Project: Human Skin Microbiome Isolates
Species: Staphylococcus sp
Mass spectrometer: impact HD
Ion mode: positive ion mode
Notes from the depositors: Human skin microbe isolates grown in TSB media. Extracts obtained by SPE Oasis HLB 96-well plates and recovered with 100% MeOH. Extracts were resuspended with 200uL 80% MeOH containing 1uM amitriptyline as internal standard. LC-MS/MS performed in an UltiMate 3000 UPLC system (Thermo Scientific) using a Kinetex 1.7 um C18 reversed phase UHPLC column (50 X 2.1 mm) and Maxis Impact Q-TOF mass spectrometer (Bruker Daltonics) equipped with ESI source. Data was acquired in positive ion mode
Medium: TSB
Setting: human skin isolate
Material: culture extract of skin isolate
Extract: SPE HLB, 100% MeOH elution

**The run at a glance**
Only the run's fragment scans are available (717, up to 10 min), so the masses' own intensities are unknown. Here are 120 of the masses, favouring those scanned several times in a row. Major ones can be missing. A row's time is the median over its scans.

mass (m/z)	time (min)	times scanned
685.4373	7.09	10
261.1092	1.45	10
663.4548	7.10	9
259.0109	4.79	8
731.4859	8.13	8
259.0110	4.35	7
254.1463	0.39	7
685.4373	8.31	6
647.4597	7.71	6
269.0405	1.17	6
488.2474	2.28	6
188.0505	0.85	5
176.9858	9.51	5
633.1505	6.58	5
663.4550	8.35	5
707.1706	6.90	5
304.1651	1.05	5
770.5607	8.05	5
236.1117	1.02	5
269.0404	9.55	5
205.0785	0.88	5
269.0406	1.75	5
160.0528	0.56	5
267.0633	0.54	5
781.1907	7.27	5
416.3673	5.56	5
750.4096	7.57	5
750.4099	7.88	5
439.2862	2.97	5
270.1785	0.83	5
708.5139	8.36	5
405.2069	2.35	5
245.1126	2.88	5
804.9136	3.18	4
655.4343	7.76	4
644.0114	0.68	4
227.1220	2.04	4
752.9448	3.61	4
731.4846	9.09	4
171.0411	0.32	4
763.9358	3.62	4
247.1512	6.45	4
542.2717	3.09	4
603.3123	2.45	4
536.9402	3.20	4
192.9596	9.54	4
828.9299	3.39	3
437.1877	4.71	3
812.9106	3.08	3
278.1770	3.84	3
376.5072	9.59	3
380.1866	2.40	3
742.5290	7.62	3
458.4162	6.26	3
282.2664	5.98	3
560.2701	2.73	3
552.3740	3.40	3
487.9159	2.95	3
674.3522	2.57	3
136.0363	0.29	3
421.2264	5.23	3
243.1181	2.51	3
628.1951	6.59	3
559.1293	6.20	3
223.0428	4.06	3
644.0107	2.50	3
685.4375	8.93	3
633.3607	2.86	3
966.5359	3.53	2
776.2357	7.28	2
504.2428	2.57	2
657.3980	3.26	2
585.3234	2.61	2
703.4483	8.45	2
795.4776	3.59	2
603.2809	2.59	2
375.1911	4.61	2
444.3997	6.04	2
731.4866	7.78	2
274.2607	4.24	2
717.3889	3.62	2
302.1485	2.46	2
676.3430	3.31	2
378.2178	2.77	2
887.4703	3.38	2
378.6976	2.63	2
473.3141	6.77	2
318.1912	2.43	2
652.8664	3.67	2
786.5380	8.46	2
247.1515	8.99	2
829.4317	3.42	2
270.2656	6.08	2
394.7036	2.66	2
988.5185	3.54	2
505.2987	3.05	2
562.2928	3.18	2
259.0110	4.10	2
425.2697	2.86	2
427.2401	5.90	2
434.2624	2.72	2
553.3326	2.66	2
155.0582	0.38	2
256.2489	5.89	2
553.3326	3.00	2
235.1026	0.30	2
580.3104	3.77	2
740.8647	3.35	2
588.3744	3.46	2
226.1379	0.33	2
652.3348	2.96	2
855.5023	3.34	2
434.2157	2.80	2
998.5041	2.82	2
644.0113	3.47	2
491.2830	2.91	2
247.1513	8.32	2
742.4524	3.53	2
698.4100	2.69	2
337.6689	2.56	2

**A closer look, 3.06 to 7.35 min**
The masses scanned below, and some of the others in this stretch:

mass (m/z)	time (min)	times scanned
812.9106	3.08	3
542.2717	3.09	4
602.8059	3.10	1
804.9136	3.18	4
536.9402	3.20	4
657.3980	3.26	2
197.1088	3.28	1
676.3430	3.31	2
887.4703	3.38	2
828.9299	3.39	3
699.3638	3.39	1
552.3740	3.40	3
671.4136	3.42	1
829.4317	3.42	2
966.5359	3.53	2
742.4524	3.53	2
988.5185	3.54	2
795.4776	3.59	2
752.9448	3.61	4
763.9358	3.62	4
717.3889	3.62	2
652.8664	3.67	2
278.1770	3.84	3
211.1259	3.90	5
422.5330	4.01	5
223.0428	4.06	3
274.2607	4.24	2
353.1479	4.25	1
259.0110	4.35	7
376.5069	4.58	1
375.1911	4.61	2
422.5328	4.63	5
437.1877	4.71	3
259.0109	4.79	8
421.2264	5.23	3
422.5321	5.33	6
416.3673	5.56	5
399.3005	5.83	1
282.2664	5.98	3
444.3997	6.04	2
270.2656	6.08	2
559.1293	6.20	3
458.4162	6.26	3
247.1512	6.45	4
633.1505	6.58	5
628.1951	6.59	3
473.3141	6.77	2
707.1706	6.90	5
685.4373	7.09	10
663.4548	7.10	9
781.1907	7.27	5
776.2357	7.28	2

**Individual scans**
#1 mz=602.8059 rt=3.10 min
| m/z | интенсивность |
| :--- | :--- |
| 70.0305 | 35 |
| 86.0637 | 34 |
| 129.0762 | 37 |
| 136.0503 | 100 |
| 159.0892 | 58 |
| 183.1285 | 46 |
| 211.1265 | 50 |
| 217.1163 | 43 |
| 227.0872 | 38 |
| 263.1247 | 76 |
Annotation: No confident match or formula.

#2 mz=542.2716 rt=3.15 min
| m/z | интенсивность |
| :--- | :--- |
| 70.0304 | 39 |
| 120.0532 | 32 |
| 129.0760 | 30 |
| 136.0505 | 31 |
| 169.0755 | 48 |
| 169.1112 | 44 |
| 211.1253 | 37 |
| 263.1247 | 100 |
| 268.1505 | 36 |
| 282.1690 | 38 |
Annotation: No annotation.

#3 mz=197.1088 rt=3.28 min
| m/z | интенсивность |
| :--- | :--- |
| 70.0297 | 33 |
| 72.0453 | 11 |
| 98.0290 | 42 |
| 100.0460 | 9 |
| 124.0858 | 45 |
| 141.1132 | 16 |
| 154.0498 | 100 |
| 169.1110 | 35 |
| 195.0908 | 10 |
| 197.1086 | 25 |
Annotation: Not annotated.

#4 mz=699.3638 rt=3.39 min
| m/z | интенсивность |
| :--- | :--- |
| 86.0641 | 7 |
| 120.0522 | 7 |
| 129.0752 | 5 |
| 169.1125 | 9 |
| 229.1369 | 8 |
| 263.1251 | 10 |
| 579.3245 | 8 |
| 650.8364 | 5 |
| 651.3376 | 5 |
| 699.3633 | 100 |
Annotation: Not annotated.

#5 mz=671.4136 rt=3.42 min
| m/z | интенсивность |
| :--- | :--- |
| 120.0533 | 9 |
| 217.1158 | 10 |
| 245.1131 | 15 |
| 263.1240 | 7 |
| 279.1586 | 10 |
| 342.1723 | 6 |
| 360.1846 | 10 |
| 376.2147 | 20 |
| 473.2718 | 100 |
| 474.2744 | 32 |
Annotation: Tentative composition C35H55N6O7+. This spectrum alone may not be enough to confirm it. Estimated probability 0.57.
Peaks:
  m/z 473.2718 C20H37N6O7+
  m/z 376.2147 C24H28N2O2+•
  m/z 279.1586 C16H23O4+
  m/z 263.1240 C10H19N2O6+
  m/z 245.1131 C10H17N2O5+

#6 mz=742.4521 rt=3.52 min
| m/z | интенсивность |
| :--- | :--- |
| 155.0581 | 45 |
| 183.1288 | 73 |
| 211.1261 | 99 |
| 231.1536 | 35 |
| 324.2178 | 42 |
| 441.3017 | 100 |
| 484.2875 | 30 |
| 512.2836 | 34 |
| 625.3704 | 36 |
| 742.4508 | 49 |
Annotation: Tentative composition C38H60N7O8+. This spectrum alone may not be enough to confirm it. Estimated probability 0.58.
Structure candidates for C38H59N7O8 [M+H]+, most likely first:
  CCC(C)C(NC(=O)C(NC(=O)C1CCCN1C(=O)C(Cc1ccccc1)NC(=O)C1CCCN1C(=O)CN)C(C)CC)C(=O)NC(C(=O)O)C(C)C, p=0.13
  CCC(C)C(NC(=O)C1CCCN1C(=O)C(Cc1ccccc1)NC(=O)C1CCCN1C(=O)CN)C(=O)NC(CC(C)C)C(=O)NC(C(=O)O)C(C)C, p=0.07
  not listed, p=0.80
Peaks:
  m/z 742.4508 C38H60N7O8+ precursor
  m/z 625.3704 C33H49N6O6+
  m/z 512.2836 C22H38N7O7+
  m/z 484.2875 C21H38N7O6+
  m/z 155.0581 C7H9NO3+•

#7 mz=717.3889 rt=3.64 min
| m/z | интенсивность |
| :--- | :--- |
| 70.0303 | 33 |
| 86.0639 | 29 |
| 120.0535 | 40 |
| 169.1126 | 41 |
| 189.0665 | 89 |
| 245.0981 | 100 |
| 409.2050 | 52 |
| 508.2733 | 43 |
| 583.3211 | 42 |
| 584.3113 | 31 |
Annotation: No confident match or formula.

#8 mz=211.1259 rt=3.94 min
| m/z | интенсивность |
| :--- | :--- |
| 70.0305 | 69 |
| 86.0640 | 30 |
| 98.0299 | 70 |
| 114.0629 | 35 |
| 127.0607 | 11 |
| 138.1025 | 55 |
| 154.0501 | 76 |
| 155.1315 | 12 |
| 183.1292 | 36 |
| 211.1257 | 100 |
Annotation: Unknown.

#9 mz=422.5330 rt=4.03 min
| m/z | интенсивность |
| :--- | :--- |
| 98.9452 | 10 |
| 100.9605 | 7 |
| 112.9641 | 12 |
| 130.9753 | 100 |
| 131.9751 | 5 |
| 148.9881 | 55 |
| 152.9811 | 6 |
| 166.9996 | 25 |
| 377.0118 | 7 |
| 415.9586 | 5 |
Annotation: Likely inorganic or metal-containing ion. Estimated probability 0.80.

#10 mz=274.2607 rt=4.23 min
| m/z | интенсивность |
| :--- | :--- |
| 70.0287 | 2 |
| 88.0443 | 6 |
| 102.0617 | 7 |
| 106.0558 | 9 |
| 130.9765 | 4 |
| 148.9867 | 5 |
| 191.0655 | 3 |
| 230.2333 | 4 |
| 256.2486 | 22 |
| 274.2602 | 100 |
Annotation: Losses from the precursor: H2O to 256.2486. By mass alone: 70.0287 C3H4NO+.

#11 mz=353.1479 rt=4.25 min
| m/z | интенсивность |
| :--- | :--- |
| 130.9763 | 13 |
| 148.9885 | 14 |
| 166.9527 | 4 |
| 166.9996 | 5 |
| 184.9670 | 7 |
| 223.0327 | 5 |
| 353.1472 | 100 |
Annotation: Tentative composition C18H22N2NaO4+. A better scan would help confirm this.

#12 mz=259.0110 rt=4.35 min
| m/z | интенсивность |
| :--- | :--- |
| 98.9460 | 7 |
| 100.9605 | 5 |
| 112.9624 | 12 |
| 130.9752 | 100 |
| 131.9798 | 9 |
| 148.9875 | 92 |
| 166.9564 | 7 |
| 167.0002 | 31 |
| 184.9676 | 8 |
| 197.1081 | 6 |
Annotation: Likely inorganic or metal-containing ion. A better scan would help confirm this. Estimated probability 0.78.

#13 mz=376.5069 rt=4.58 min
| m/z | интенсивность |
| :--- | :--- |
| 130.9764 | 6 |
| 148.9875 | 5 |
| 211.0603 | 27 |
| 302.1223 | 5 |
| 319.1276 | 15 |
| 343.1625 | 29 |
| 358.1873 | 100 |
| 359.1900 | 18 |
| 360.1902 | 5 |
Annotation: Likely inorganic or metal-containing ion. A better scan would help confirm this. Estimated probability 0.76.

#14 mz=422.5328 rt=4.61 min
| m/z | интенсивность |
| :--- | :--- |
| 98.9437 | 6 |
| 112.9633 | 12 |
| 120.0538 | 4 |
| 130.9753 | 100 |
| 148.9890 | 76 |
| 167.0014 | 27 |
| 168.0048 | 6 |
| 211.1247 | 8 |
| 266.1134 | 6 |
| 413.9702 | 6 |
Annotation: Likely inorganic or metal-containing ion. Estimated probability 0.80.

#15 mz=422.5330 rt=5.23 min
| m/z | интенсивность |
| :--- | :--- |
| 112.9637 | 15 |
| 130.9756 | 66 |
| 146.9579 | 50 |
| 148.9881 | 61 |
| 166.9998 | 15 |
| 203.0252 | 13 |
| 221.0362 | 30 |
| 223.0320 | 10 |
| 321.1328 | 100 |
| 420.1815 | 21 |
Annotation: Likely inorganic or metal-containing ion. A better scan would help confirm this. Estimated probability 0.78.

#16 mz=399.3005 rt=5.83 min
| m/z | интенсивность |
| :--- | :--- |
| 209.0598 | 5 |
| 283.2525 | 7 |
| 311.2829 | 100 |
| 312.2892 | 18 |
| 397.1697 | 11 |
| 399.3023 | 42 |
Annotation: Formula candidates: C25H39N2O2+, score 0.22.

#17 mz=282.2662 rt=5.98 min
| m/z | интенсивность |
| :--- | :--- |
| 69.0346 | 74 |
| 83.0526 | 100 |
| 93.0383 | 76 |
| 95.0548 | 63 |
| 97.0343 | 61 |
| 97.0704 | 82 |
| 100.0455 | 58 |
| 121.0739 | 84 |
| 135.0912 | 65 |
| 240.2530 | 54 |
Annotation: No confident match or formula.

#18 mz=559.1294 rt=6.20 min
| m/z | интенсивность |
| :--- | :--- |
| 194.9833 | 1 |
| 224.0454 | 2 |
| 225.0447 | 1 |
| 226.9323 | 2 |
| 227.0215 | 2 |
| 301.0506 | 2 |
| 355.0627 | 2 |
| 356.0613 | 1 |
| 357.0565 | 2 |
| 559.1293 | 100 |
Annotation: Tentative composition C26H25ClN6NaO3S+. A better scan would help confirm this. Estimated probability 0.69.
Structure candidates for C26H25ClN6O3S [M+Na]+, most likely first:
  N#CCCN(C1CCCC1)S(=O)(=O)c1ccc(Nc2ncc3c(n2)-c2ccc(Cl)cc2NC(=O)C3)cc1, p=0.08
  [C-]#[N+]CCN(C1CCCC1)S(=O)(=O)c1ccc(Nc2ncc3c(n2)-c2ccc(Cl)cc2NC(=O)C3)cc1, p=0.03
  not listed, p=0.89
Peaks:
  m/z 559.1293 C26H25ClN6NaO3S+ precursor
  m/z 194.9833 C5H4N2NaO3S+

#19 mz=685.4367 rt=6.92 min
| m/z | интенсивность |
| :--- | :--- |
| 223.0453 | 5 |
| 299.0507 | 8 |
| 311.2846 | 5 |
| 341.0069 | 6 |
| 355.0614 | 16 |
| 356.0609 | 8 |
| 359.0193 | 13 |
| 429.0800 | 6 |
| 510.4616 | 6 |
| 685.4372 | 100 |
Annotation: Composition C42H63NaO4P+; not identified further. This ion alone may not settle the call.

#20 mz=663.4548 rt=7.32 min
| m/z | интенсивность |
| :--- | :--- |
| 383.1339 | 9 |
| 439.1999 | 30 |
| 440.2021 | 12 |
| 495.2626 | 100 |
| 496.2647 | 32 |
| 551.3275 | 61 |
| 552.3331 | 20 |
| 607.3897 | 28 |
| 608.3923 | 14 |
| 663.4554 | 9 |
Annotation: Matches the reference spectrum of Tris(2,4-di-tert-butylphenyl)phosphate. Formula C42H63O4P, ion [M+H]+, structure CC(C)(C)c1ccc(OP(=O)(Oc2ccc(C(C)(C)C)cc2C(C)(C)C)Oc2ccc(C(C)(C)C)cc2C(C)(C)C)c(C(C)(C)C)c1. A positional isomer or stereoisomer could give the same spectrum.
Peaks:
  m/z 663.4554 C42H64O4P+ precursor
  m/z 607.3897 C38H56O4P+ (loss of C4H8)
  m/z 551.3275 C34H48O4P+

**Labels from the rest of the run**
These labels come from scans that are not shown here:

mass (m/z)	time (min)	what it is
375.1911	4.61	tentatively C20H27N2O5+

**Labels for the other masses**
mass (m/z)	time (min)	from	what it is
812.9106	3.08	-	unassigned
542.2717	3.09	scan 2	unassigned
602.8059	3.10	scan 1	unassigned
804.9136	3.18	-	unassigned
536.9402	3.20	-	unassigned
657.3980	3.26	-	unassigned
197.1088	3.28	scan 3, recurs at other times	unassigned (perhaps background, or a peak's tail)
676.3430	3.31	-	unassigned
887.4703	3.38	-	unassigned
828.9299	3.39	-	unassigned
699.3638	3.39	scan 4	unassigned
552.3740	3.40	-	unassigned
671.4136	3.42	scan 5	tentatively C35H55N6O7+
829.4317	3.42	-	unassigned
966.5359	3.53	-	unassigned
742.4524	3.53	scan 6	tentatively C38H60N7O8+
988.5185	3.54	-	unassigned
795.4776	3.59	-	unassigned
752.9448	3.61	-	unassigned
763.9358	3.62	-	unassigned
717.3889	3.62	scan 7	unassigned
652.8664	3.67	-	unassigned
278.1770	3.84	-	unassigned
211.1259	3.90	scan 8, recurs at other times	unassigned (perhaps background, or a peak's tail)
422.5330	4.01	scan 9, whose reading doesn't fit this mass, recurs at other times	unassigned (perhaps background, or a peak's tail)
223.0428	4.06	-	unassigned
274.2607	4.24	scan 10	unassigned
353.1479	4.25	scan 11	tentatively C18H22N2NaO4+
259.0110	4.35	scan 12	probably an inorganic or metal-containing ion
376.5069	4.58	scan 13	probably an inorganic or metal-containing ion
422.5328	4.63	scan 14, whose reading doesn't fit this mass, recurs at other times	unassigned (perhaps background, or a peak's tail)
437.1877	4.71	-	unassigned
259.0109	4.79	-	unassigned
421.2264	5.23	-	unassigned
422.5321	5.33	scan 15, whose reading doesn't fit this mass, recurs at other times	unassigned (perhaps background, or a peak's tail)
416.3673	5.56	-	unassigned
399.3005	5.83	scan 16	unassigned
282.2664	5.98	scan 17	unassigned
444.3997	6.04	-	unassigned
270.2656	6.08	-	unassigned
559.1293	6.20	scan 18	tentatively C26H25ClN6NaO3S+
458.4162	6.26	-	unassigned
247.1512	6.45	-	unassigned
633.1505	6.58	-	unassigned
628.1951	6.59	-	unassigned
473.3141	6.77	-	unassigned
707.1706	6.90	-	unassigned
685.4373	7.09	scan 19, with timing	probably [M+Na]+ of the molecule that gives 663.4548 (putatively Tris(2,4-di-tert-butylphenyl)phosphate), usually a lab contaminant
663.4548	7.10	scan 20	putatively Tris(2,4-di-tert-butylphenyl)phosphate, C42H63O4P [M+H]+, usually a lab contaminant
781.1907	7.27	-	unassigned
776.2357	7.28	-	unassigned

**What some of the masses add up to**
- At 7.10 min, 2 masses probably come from one molecule, putatively Tris(2,4-di-tert-butylphenyl)phosphate (C42H63O4P), usually a lab contaminant: 663.4548 [M+H]+ and 685.4373 [M+Na]+.